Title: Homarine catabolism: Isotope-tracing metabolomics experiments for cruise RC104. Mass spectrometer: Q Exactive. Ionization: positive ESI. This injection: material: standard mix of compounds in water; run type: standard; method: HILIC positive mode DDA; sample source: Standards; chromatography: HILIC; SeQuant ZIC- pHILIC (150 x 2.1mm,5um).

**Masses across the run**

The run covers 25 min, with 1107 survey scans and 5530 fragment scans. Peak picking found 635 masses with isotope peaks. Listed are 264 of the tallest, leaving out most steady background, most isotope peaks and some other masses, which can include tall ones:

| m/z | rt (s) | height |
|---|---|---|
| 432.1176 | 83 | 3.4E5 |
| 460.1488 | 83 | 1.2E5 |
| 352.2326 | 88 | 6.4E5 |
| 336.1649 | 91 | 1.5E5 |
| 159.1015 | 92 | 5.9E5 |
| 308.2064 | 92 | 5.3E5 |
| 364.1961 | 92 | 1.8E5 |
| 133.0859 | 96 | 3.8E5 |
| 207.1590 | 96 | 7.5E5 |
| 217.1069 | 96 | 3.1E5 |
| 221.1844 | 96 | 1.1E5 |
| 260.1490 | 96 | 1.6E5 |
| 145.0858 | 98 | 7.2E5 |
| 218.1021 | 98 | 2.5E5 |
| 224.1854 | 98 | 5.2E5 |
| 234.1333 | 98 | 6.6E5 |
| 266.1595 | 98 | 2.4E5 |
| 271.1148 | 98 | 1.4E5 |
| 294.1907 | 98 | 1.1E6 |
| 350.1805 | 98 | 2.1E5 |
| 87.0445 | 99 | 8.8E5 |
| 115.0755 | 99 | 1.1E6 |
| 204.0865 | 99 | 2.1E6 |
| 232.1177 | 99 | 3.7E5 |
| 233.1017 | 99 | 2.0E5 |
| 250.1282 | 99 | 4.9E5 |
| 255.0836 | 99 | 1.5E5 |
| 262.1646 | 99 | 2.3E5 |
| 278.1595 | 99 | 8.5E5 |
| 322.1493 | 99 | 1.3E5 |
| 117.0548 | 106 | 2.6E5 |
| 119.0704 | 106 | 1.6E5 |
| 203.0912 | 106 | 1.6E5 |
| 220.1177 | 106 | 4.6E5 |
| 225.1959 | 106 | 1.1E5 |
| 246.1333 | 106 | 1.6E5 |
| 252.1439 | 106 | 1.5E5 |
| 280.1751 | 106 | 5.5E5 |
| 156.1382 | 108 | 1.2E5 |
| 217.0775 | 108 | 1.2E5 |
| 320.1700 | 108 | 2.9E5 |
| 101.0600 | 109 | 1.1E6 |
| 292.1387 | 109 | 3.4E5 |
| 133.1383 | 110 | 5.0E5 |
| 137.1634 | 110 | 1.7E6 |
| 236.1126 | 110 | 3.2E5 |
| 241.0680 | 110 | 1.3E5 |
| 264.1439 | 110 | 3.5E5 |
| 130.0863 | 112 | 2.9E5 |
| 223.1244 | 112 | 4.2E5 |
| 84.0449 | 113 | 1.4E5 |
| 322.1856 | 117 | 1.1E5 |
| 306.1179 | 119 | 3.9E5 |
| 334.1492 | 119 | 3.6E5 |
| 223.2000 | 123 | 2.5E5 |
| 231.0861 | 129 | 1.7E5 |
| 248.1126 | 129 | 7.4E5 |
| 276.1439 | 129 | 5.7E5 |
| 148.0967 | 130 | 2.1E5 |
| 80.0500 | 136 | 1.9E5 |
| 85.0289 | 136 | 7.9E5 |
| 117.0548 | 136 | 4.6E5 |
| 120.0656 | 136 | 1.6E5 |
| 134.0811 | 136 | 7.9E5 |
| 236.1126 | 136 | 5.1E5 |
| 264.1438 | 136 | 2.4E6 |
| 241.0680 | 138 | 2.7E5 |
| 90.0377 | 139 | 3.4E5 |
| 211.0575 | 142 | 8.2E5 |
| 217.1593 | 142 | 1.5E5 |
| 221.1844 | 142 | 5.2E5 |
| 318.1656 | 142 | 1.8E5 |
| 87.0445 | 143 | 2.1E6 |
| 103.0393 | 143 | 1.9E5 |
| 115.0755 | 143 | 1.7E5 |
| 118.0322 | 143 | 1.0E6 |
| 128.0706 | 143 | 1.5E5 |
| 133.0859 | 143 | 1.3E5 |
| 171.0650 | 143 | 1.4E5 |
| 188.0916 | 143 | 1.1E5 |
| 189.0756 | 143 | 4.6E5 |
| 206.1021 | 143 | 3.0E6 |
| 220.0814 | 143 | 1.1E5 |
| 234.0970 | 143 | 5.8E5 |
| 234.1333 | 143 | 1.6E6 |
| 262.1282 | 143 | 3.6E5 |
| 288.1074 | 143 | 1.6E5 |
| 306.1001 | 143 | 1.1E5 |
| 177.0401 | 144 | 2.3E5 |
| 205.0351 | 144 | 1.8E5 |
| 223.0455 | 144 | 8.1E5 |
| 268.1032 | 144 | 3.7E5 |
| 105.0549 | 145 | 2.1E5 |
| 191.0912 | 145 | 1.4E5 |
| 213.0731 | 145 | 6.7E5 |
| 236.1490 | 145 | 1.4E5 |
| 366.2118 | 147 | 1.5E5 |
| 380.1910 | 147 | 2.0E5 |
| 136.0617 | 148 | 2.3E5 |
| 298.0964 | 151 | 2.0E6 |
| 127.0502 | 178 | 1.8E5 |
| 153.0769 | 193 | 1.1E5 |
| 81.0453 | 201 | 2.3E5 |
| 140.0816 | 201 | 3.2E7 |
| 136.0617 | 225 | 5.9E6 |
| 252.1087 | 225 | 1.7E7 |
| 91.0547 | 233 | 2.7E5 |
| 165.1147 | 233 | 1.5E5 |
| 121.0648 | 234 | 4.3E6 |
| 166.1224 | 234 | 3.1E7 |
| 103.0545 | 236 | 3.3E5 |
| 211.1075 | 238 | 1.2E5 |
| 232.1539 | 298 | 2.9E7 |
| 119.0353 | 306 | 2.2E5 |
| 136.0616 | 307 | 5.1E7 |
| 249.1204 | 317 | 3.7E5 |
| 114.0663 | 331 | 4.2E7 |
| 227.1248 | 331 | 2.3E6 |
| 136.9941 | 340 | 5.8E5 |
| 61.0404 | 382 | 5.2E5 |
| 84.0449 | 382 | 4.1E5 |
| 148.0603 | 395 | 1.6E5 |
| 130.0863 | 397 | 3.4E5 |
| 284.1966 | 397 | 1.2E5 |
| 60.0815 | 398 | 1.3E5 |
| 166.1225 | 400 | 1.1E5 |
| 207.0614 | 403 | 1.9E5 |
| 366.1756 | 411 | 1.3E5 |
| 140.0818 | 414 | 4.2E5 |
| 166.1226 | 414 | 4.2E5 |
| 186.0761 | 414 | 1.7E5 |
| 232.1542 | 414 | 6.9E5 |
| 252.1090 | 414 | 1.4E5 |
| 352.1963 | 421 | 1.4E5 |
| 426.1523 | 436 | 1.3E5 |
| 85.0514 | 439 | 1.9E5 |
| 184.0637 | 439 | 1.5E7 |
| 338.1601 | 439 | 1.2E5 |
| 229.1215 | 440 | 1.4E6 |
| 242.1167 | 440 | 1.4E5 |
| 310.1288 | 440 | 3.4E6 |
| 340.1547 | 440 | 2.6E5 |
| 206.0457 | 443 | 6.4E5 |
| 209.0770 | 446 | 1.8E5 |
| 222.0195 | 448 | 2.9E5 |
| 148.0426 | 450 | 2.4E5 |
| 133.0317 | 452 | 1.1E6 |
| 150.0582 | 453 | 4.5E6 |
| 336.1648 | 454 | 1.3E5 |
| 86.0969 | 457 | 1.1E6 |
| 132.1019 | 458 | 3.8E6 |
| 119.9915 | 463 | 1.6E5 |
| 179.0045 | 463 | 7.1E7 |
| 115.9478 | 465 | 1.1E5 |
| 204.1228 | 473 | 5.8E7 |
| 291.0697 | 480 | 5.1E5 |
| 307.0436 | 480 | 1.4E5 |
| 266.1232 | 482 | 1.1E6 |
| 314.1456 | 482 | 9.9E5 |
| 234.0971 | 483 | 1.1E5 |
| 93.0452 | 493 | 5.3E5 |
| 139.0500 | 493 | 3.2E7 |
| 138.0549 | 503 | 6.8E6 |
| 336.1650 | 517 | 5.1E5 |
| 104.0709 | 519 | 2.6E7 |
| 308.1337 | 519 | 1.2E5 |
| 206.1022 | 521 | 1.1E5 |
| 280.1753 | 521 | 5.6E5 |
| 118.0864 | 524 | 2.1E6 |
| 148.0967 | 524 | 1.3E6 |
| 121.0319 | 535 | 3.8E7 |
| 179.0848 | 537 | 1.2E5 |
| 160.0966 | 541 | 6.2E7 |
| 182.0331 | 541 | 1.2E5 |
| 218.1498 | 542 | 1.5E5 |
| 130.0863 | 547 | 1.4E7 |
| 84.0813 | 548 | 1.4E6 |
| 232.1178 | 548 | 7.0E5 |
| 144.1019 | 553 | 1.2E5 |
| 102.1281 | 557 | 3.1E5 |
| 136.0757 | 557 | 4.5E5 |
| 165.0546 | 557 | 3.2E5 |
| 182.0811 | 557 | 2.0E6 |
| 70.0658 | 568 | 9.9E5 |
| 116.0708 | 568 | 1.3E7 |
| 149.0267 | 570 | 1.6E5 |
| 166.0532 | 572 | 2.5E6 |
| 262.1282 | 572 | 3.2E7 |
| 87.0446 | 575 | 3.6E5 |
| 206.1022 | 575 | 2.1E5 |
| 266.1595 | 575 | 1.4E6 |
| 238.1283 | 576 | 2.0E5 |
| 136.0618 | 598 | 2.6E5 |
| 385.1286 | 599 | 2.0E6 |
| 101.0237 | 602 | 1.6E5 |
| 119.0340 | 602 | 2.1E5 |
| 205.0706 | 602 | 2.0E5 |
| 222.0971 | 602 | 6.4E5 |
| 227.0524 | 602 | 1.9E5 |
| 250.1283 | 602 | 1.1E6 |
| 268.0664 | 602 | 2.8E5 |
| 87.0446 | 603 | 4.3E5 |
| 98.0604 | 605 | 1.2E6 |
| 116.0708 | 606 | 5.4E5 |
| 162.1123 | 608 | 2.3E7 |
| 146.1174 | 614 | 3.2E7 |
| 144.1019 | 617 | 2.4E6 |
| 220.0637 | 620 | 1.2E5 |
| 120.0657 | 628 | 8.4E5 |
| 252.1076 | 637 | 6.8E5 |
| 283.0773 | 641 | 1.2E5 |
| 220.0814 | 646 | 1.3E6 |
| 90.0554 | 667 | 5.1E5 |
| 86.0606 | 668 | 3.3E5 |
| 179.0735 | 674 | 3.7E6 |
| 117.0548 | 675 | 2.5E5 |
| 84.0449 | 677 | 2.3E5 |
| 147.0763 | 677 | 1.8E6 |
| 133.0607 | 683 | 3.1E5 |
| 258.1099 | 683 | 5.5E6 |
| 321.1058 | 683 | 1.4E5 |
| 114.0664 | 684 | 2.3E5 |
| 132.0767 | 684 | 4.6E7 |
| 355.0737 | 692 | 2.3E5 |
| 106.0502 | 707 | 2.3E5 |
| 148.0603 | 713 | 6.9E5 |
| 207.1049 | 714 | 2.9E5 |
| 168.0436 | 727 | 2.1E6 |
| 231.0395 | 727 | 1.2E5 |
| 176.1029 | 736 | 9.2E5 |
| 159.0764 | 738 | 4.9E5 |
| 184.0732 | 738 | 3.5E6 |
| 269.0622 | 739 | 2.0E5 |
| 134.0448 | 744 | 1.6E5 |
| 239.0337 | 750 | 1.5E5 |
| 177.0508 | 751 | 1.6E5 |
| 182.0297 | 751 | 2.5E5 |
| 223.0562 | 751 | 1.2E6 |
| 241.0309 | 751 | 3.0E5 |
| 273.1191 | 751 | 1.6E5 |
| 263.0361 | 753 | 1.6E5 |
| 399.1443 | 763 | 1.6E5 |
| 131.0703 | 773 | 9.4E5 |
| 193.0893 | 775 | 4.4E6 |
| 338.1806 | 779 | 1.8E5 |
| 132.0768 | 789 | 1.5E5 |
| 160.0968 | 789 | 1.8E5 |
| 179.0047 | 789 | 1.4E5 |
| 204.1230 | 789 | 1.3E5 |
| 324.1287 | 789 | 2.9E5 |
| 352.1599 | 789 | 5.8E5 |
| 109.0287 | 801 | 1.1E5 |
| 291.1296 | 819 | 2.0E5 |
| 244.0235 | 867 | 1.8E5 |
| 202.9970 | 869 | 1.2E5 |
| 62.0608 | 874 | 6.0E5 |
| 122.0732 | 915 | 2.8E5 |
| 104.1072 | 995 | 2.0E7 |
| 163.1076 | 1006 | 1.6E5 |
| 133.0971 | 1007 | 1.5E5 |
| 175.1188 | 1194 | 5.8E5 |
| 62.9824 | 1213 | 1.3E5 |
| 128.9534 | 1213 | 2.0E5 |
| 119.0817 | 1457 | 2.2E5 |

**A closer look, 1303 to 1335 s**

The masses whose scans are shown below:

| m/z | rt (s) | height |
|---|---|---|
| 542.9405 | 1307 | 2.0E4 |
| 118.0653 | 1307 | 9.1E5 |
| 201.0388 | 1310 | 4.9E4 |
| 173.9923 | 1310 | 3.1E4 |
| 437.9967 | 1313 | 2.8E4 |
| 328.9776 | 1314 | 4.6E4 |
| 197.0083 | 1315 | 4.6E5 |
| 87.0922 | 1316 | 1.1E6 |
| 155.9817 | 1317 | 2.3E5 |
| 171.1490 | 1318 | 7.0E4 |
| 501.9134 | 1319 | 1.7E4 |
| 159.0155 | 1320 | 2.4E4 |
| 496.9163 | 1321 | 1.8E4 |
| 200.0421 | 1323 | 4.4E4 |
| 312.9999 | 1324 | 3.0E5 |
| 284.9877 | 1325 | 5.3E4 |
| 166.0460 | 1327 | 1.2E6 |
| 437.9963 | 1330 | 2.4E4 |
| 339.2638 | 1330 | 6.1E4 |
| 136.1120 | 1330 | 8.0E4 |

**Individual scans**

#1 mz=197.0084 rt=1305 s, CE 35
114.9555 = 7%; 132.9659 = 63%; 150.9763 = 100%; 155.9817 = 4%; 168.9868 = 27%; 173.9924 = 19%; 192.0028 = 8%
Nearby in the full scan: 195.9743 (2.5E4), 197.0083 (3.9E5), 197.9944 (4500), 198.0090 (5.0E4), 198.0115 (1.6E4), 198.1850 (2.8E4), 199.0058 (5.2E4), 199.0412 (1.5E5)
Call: Likely inorganic or metal-containing ion.

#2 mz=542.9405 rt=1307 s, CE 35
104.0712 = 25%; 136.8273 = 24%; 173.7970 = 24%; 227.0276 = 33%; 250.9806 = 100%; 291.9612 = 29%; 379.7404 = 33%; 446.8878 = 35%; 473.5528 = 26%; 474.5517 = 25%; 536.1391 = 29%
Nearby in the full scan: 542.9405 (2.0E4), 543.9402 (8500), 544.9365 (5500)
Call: Likely inorganic or metal-containing ion.

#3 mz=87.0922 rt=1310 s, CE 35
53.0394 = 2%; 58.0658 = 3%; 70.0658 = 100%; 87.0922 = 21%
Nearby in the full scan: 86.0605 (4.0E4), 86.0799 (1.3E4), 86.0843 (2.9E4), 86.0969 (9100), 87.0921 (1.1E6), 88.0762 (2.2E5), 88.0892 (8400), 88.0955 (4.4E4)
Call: Ion C4H11N2+, likely [M+H]+ of C4H10N2; structure open.
Possible structures for C4H10N2 [M+H]+ (probability):
2-methylprop-1-ene-1,1-diamine, CC(C)=C(N)N 0.11
1-imino-2-methylpropan-2-amine, CC(C)(N)C=N 0.04
but-3-ene-1,1-diamine, C=CCC(N)N 0.04
2-(methylideneamino)propan-2-amine, C=NC(C)(C)N 0.04
pyrrolidin-3-amine, NC1CCNC1 0.03
other 0.74
Annotated peaks:
70.0658: C4H8N+ loss of NH3
87.0922: C4H11N2+ precursor

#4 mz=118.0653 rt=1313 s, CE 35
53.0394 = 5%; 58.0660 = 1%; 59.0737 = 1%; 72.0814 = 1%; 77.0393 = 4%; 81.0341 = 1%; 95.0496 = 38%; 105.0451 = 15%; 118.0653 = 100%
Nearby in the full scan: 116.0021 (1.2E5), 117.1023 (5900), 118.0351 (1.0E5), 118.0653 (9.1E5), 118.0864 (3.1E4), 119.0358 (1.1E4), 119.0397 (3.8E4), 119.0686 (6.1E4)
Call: Tentative composition C8H8N+.

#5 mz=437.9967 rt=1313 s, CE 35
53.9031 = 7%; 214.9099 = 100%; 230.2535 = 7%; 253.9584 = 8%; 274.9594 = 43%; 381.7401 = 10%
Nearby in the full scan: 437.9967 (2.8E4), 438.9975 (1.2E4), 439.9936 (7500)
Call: Likely inorganic or metal-containing ion.

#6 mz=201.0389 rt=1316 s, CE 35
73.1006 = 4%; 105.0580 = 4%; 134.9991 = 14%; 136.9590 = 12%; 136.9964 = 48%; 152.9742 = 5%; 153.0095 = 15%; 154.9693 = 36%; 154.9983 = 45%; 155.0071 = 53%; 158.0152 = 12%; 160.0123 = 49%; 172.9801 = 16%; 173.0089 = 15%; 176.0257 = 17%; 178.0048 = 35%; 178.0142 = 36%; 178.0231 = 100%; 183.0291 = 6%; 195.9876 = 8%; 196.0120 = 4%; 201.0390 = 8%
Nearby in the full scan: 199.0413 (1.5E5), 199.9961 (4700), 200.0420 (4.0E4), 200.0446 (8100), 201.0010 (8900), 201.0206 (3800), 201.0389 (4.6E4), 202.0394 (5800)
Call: Mass differences fit C2H4 to 173.0089, C2H6O to 154.9983. Fragments with one fitting formula: 173.0089 C6H5O6+. No formula scored well. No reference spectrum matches.

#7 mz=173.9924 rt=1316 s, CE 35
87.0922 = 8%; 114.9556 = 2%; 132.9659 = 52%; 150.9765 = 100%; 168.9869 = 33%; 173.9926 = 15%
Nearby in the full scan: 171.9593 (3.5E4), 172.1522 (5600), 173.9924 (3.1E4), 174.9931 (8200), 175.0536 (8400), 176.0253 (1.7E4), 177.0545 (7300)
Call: Likely inorganic or metal-containing ion.

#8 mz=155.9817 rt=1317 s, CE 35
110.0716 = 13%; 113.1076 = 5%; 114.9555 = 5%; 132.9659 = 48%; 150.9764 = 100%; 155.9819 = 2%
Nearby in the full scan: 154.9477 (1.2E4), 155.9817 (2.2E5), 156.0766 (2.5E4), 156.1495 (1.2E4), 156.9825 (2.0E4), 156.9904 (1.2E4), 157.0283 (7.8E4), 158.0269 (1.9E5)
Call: Likely inorganic or metal-containing ion.

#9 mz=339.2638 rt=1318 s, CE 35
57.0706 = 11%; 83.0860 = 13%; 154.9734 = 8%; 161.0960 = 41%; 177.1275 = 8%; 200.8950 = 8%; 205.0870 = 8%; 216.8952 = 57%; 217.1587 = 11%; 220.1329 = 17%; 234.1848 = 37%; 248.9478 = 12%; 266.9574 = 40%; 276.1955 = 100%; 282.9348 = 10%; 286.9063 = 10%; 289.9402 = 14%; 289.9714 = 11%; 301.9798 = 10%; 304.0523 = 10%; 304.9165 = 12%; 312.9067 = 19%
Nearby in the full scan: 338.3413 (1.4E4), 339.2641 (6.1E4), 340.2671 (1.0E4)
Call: Tentative composition C19H35N2O3+.

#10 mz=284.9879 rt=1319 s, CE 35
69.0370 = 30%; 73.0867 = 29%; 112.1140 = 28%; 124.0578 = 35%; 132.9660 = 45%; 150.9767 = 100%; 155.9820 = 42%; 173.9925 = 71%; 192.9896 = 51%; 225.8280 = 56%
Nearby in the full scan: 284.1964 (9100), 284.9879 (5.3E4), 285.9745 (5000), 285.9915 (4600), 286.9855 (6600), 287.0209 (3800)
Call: Likely inorganic or metal-containing ion. This scan alone may not settle the call.

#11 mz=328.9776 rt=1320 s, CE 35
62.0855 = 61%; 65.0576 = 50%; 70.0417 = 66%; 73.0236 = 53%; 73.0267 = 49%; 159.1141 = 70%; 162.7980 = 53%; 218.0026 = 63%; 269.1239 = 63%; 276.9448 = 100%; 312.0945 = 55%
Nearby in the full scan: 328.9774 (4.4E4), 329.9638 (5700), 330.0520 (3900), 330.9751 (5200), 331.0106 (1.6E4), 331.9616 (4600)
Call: Likely inorganic or metal-containing ion. This scan alone may not settle the call.

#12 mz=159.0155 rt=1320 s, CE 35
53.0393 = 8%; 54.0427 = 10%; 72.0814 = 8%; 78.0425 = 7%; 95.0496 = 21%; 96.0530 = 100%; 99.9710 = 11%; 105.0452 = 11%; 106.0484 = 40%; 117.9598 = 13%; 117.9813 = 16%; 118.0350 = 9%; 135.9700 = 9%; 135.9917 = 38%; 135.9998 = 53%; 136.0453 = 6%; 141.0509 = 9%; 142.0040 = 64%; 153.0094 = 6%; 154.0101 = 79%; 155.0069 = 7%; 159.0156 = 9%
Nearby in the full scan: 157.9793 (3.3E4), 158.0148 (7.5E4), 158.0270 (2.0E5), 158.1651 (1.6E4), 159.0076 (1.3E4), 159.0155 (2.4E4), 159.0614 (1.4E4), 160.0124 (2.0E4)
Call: No formula scored well. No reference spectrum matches. The spectrum may be mixed.

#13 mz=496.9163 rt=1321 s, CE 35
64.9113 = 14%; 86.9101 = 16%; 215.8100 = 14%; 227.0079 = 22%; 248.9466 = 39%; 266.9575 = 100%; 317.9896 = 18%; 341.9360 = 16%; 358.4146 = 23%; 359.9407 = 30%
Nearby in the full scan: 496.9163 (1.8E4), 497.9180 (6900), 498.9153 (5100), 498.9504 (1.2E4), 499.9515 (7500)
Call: Likely inorganic or metal-containing ion. This scan alone may not settle the call.

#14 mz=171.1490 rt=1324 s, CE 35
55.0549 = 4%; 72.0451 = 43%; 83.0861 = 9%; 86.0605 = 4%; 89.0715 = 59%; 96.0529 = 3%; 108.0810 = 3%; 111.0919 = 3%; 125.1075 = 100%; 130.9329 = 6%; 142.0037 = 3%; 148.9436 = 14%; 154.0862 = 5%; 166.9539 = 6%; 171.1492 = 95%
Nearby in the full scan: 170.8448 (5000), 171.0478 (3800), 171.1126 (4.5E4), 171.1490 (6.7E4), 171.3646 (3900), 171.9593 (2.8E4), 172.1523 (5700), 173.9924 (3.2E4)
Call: Ion C9H19N2O+, likely [M+H]+ of C9H18N2O; structure open. This scan alone may not settle the call.
Possible structures for C9H18N2O [M+H]+ (probability):
3-Cyclohexyl-1,1-dimethylurea, CN(C)C(=O)NC1CCCCC1 0.14
other 0.86
Annotated peaks:
72.0451: C3H6NO+ loss of C6H13N
83.0861: C6H11+ loss of C3H8N2O
86.0605: C4H8NO+ loss of C5H11N
89.0715: C3H9N2O+ loss of C6H10
125.1075: C7H13N2+ loss of C2H6O
171.1492: C9H19N2O+ precursor

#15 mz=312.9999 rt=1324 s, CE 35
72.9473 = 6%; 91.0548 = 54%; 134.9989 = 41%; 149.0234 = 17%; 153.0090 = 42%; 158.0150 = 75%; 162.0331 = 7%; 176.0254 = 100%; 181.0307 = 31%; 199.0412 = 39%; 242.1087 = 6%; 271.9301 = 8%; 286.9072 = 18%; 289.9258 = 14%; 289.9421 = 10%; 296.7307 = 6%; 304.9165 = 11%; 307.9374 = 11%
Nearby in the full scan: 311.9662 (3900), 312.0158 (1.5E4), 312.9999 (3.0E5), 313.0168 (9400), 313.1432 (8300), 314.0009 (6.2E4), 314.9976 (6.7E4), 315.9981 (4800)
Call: Fragments with one fitting formula: 149.0234 C8H5O3+, 91.0548 C7H7+. No formula scored well. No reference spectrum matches.

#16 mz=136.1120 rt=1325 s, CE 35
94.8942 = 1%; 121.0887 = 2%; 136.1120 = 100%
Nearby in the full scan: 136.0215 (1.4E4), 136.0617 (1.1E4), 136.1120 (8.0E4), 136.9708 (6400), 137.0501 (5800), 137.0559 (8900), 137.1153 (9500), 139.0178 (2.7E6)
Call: Ion formula C9H14N+; adduct and structure open. This scan alone may not settle the call.
Annotated peaks:
121.0887: C8H11N+•
136.1120: C9H14N+ precursor

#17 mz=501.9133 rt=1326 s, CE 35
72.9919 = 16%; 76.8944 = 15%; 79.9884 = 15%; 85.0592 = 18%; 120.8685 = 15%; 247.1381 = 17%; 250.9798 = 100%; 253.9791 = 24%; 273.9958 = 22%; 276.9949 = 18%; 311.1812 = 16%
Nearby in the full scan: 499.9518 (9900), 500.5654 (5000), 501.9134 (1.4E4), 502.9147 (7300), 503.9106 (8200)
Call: Likely inorganic or metal-containing ion. This scan alone may not settle the call.

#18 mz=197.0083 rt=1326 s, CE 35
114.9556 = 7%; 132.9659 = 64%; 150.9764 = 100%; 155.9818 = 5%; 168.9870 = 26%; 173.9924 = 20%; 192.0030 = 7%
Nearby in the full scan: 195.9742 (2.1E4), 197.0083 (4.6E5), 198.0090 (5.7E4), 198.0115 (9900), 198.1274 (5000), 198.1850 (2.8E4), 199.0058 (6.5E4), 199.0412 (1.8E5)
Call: Likely inorganic or metal-containing ion.

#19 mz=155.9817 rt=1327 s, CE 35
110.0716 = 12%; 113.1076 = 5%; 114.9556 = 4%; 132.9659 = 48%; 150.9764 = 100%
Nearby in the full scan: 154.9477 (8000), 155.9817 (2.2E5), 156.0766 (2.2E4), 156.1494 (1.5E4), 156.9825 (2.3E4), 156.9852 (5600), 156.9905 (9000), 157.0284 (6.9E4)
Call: Likely inorganic or metal-containing ion.

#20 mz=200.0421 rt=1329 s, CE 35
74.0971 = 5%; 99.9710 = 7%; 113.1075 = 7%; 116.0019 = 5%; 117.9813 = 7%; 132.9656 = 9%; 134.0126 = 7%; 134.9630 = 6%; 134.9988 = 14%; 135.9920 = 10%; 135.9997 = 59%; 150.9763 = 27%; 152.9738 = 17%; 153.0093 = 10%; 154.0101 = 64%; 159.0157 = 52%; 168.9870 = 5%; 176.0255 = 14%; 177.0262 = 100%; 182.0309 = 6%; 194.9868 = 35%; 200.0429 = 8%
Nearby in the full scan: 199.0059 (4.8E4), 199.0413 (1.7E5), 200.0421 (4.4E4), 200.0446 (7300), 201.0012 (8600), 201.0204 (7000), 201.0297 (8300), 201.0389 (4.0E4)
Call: No formula scored well. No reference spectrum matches.

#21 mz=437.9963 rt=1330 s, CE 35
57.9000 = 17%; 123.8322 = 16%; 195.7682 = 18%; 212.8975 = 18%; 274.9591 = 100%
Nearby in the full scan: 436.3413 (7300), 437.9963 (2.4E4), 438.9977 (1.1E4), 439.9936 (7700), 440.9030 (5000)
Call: Likely inorganic or metal-containing ion.

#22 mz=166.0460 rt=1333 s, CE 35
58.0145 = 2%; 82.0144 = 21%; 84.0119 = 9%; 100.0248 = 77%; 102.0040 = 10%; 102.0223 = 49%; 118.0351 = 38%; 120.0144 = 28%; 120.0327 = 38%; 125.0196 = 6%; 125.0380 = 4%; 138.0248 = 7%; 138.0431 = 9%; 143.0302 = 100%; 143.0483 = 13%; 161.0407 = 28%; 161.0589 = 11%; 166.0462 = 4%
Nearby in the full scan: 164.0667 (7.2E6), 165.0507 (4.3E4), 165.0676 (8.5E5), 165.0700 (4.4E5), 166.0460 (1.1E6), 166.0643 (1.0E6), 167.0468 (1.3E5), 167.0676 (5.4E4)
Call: Likely magnesium adduct ion: MgC5H8N3O2+. The spectrum may be mixed.

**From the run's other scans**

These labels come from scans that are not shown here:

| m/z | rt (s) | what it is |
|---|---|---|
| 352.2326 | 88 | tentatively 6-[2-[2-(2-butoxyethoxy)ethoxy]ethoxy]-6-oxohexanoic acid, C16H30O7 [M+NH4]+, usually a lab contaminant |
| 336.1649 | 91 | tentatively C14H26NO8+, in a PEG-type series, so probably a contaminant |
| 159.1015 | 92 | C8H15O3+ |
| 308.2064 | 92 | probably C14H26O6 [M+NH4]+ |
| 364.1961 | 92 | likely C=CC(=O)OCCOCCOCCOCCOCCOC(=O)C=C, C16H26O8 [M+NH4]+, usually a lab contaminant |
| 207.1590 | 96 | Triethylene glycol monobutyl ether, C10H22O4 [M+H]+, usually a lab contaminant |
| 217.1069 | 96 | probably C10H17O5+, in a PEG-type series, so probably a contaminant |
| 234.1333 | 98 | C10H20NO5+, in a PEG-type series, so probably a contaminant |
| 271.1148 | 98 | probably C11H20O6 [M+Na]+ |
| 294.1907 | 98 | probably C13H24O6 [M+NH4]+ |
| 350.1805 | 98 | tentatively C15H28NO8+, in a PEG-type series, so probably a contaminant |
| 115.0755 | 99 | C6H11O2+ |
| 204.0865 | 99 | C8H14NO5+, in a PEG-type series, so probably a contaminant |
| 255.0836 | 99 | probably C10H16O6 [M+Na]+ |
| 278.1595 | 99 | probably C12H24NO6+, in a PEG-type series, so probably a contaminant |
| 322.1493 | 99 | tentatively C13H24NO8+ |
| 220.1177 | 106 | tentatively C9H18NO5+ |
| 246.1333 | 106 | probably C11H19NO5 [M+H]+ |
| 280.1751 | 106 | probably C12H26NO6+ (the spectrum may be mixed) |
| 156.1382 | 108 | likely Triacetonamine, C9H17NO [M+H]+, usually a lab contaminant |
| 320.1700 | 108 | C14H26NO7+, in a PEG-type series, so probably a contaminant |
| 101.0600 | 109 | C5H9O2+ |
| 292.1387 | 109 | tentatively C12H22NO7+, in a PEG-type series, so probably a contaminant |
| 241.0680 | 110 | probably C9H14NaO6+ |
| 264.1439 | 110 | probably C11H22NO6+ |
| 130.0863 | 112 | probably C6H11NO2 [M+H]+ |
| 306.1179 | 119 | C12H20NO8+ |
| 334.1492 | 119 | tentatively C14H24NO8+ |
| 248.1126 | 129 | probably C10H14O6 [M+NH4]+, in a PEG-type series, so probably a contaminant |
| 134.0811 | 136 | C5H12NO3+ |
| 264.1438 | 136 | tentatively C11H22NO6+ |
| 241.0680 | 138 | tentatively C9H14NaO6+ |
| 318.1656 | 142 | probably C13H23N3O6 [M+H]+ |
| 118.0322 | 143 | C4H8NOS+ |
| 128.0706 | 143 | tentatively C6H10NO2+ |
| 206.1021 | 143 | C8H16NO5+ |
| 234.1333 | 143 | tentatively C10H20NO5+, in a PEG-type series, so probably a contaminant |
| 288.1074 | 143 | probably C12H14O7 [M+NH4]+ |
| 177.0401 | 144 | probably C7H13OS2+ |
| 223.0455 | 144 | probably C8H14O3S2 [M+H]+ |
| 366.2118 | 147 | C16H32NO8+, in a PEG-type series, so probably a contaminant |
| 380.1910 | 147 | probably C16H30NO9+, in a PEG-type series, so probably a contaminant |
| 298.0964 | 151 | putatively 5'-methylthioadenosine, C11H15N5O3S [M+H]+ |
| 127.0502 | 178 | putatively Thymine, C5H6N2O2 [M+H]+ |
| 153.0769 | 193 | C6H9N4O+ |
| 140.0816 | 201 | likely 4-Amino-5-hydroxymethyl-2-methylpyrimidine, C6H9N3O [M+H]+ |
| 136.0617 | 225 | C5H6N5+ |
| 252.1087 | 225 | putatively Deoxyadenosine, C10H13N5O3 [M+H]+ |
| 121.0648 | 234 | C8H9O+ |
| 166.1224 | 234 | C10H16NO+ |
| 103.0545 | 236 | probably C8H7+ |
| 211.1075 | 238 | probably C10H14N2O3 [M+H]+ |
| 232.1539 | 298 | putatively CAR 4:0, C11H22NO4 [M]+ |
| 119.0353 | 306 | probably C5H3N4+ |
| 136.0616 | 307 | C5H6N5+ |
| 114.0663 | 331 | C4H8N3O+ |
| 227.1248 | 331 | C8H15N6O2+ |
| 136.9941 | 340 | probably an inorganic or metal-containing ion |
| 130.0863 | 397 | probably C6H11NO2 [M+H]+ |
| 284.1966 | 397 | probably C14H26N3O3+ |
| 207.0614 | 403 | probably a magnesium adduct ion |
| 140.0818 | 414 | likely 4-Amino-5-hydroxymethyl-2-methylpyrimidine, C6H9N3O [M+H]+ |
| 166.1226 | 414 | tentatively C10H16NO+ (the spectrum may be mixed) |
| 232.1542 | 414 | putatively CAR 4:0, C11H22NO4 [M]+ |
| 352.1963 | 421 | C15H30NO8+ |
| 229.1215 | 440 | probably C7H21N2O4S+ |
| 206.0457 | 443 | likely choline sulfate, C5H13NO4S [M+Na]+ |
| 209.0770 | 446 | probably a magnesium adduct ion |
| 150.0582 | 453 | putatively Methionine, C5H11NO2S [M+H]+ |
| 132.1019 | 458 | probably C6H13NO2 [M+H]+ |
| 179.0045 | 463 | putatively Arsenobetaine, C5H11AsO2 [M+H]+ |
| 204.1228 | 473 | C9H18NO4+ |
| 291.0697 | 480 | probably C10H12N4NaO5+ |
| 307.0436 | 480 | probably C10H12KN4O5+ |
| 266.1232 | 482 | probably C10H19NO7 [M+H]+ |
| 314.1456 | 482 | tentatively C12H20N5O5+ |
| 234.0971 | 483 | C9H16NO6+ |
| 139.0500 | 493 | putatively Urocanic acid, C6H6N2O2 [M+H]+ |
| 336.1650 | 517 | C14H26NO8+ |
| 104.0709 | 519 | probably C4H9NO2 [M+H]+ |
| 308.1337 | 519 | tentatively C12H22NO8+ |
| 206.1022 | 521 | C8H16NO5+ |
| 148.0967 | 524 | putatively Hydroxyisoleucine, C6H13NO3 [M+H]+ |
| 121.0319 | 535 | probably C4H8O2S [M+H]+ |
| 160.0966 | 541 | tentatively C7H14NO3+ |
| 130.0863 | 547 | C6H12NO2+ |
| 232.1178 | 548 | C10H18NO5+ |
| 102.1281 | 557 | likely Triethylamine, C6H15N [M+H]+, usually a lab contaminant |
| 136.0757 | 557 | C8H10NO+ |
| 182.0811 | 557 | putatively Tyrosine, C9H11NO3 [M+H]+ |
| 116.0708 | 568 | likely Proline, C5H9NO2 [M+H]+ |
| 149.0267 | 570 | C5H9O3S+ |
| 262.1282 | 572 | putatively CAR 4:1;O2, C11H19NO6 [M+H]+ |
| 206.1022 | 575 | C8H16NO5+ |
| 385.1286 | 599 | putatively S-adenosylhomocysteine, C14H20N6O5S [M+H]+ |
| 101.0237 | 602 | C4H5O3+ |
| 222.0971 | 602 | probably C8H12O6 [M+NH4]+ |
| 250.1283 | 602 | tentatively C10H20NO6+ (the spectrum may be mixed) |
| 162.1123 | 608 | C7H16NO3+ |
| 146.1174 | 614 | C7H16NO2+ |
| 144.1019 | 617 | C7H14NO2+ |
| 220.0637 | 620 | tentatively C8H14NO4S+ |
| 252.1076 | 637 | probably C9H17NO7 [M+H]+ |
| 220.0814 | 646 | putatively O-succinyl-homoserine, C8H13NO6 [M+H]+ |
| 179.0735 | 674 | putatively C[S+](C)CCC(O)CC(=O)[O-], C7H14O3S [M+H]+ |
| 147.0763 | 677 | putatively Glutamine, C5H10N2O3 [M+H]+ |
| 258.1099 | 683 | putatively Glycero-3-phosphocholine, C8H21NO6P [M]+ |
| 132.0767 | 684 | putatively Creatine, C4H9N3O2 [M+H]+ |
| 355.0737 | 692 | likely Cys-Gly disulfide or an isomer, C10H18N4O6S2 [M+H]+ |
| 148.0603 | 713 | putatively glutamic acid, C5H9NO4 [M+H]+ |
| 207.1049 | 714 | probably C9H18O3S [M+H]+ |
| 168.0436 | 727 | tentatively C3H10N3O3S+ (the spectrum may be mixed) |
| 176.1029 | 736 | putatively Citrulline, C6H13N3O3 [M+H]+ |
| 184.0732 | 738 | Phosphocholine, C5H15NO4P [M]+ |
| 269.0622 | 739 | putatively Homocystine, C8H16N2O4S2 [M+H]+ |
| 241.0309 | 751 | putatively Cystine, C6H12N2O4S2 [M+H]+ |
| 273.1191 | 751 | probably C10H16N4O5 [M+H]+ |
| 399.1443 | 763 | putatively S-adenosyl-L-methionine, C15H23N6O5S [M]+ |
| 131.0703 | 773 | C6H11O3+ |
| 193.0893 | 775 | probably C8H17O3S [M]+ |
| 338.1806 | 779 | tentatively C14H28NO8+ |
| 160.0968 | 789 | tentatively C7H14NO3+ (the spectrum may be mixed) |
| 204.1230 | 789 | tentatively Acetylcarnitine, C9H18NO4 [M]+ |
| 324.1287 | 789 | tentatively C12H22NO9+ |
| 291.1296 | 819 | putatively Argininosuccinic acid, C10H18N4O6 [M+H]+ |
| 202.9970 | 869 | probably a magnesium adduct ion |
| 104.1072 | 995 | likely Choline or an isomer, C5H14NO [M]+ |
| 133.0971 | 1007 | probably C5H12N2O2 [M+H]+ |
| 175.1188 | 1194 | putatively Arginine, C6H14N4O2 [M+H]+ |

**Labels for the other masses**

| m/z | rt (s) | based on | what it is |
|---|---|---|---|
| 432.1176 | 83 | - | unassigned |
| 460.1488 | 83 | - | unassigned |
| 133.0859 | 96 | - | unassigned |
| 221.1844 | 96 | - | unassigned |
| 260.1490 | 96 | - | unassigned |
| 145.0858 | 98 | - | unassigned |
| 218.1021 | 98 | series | probably a PEG-type polymer or detergent, in a series with steps of C2H4O |
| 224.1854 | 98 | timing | probably [M+NH4]+ of the molecule that gives 207.1590 (Triethylene glycol monobutyl ether), usually a lab contaminant |
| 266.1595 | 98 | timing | probably [M+NH4]+ of the molecule that gives 271.1148 (C11H20O6) |
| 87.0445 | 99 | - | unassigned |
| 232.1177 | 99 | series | probably a PEG-type polymer or detergent, in a series with steps of C2H4O |
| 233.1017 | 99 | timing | probably [M+H]+ of the molecule that gives 255.0836 (C10H16O6) |
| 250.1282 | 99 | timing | probably [M+NH4]+ of the molecule that gives 255.0836 (C10H16O6) |
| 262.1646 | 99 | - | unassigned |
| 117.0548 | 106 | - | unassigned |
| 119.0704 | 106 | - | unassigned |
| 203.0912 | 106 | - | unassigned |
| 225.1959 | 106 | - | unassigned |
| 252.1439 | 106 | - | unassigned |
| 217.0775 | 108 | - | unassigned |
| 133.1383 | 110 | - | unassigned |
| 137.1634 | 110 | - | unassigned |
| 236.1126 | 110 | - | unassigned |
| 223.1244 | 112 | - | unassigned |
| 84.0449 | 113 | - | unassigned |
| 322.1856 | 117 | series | probably a PEG-type polymer or detergent, in a series with steps of C2H4O |
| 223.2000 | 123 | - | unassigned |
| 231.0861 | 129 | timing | probably [M+H]+ of the molecule that gives 248.1126 (C10H14O6), in a PEG-type series, so probably a contaminant |
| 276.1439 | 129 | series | probably a PEG-type polymer or detergent, in a series with steps of C2H4O |
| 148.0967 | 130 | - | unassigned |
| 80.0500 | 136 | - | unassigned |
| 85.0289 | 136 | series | probably a PEG-type polymer or detergent, in a series with steps of C2H4O |
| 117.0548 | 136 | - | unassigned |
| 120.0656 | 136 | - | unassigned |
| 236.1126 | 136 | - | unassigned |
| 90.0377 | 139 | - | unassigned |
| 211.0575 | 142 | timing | probably [M+Na]+ of the molecule that gives 206.1021 (C8H12O5) |
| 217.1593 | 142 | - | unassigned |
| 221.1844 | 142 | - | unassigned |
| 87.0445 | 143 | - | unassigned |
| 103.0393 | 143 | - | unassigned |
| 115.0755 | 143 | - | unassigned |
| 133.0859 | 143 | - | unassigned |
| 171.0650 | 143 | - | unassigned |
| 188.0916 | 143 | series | probably a PEG-type polymer or detergent, in a series with steps of C2H4O |
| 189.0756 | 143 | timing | probably [M+H]+ of the molecule that gives 206.1021 (C8H12O5) |
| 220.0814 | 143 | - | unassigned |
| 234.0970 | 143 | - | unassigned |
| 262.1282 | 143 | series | probably a PEG-type polymer or detergent, in a series with steps of C2H4O |
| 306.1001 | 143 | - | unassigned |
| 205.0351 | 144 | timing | probably [M+H-H2O]+ of the molecule that gives 223.0455 (C8H14O3S2) |
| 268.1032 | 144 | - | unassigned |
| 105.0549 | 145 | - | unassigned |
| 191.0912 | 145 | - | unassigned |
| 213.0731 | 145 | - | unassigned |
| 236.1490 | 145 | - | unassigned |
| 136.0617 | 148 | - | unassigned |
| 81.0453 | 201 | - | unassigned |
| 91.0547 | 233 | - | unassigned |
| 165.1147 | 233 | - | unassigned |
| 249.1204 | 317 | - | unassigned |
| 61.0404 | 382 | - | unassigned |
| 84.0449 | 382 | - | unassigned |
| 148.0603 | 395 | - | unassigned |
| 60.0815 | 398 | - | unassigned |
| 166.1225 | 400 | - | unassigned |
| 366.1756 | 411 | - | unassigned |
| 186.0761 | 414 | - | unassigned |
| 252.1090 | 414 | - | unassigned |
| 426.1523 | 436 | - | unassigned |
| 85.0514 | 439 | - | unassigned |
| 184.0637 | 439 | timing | probably [M+H]+ of the molecule that gives 206.0457 (likely choline sulfate) |
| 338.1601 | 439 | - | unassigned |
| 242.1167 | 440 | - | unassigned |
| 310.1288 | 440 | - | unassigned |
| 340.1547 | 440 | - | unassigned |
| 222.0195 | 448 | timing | probably [M+K]+ of the molecule that gives 206.0457 (likely choline sulfate) |
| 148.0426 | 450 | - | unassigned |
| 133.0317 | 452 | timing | probably [M+H-NH3]+ of the molecule that gives 150.0582 (putatively Methionine) |
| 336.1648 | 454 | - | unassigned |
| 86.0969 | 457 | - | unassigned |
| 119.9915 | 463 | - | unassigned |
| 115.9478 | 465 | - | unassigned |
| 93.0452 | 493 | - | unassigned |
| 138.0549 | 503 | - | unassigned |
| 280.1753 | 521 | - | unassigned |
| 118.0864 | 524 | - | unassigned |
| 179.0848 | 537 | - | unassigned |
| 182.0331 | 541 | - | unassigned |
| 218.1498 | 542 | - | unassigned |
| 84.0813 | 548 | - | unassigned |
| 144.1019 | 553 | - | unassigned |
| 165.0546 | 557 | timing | probably [M+H-NH3]+ of the molecule that gives 182.0811 (putatively Tyrosine) |
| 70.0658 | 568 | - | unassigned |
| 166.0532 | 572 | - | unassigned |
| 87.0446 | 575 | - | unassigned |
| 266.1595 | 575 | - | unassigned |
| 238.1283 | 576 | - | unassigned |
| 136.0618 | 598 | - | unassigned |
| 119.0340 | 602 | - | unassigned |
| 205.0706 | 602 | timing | probably [M+H]+ of the molecule that gives 222.0971 (C8H12O6) |
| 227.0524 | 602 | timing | probably [M+Na]+ of the molecule that gives 222.0971 (C8H12O6) |
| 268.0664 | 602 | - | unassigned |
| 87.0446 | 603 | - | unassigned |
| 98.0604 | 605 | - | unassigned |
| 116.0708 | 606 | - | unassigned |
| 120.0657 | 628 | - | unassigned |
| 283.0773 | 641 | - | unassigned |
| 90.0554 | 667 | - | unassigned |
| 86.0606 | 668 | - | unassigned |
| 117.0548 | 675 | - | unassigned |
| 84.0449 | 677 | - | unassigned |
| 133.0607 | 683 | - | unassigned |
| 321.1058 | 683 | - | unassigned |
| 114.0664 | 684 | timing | probably [M+H-H2O]+ of the molecule that gives 132.0767 (putatively Creatine) |
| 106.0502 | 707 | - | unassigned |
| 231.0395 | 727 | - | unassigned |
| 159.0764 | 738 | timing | probably [M+H-NH3]+ of the molecule that gives 176.1029 (putatively Citrulline) |
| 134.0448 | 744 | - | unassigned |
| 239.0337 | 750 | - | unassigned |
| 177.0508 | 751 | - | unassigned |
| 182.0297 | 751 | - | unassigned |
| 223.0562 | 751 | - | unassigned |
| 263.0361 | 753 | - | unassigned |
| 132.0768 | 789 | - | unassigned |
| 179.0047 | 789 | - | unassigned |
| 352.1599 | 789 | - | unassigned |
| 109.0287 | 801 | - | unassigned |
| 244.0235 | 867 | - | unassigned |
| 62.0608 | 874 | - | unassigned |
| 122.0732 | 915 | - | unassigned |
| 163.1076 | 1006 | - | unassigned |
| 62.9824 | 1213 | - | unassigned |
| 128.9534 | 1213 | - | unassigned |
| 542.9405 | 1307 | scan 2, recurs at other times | probably an inorganic or metal-containing ion (perhaps background, or a peak's tail) |
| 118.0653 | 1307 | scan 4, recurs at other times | tentatively C8H8N+ (perhaps background, or a peak's tail) |
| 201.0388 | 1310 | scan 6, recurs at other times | unassigned (perhaps background, or a peak's tail) |
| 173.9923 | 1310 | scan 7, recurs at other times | probably an inorganic or metal-containing ion (perhaps background, or a peak's tail) |
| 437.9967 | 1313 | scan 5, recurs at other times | probably an inorganic or metal-containing ion (perhaps background, or a peak's tail) |
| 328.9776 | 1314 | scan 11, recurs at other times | probably an inorganic or metal-containing ion (perhaps background, or a peak's tail) |
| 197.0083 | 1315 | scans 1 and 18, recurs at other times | probably an inorganic or metal-containing ion (perhaps background, or a peak's tail) |
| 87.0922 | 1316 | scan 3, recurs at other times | probably C4H10N2 [M+H]+ (perhaps background, or a peak's tail) |
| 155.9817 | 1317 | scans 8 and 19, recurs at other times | probably an inorganic or metal-containing ion (perhaps background, or a peak's tail) |
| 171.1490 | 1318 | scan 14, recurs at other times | probably C9H18N2O [M+H]+ (perhaps background, or a peak's tail) |
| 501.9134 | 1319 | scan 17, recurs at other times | probably an inorganic or metal-containing ion (perhaps background, or a peak's tail) |
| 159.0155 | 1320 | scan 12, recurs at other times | unassigned (perhaps background, or a peak's tail) |
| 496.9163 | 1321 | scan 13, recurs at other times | probably an inorganic or metal-containing ion (perhaps background, or a peak's tail) |
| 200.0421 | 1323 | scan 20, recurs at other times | unassigned (perhaps background, or a peak's tail) |
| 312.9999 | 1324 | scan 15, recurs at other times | unassigned (perhaps background, or a peak's tail) |
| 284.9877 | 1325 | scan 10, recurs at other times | probably an inorganic or metal-containing ion (perhaps background, or a peak's tail) |
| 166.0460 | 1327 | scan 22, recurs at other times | probably a magnesium adduct ion (perhaps background, or a peak's tail) |
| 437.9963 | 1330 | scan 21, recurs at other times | probably an inorganic or metal-containing ion (perhaps background, or a peak's tail) |
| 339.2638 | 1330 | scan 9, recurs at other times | tentatively C19H35N2O3+ (perhaps background, or a peak's tail) |
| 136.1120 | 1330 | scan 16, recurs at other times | probably C9H14N+ (perhaps background, or a peak's tail) |
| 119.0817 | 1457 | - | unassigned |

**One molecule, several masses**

- At 96 s, 2 masses probably come from one molecule, Triethylene glycol monobutyl ether (C10H22O4), usually a lab contaminant: 207.1590 [M+H]+ and 224.1854 [M+NH4]+.
- At 98 s, 2 masses probably come from one molecule, C11H20O6: 271.1148 [M+Na]+ and 266.1595 [M+NH4]+.
- At 99 s, 3 masses probably come from one molecule, C10H16O6: 255.0836 [M+Na]+, 233.1017 [M+H]+ and 250.1282 [M+NH4]+.
- At 129 s, 2 masses probably come from one molecule, C10H14O6, in a PEG-type series, so probably a contaminant: 248.1126 [M+NH4]+ and 231.0861 [M+H]+.
- At 143 s, 3 masses probably come from one molecule, C8H12O5: 206.1021 [M+NH4]+, 189.0756 [M+H]+ and 211.0575 [M+Na]+.
- At 144 s, 2 masses probably come from one molecule, C8H14O3S2: 223.0455 [M+H]+ and 205.0351 [M+H-H2O]+.
- At 443 s, 3 masses probably come from one molecule, likely choline sulfate (C5H13NO4S): 206.0457 [M+Na]+, 184.0637 [M+H]+ and 222.0195 [M+K]+.
- At 453 s, 2 masses probably come from one molecule, putatively Methionine (C5H11NO2S): 150.0582 [M+H]+ and 133.0317 [M+H-NH3]+.
- At 557 s, 2 masses probably come from one molecule, putatively Tyrosine (C9H11NO3): 182.0811 [M+H]+ and 165.0546 [M+H-NH3]+.
- At 602 s, 3 masses probably come from one molecule, C8H12O6: 222.0971 [M+NH4]+, 205.0706 [M+H]+ and 227.0524 [M+Na]+.
- At 684 s, 2 masses probably come from one molecule, putatively Creatine (C4H9N3O2): 132.0767 [M+H]+ and 114.0664 [M+H-H2O]+.
- At 736 s, 2 masses probably come from one molecule, putatively Citrulline (C6H13N3O3): 176.1029 [M+H]+ and 159.0764 [M+H-NH3]+.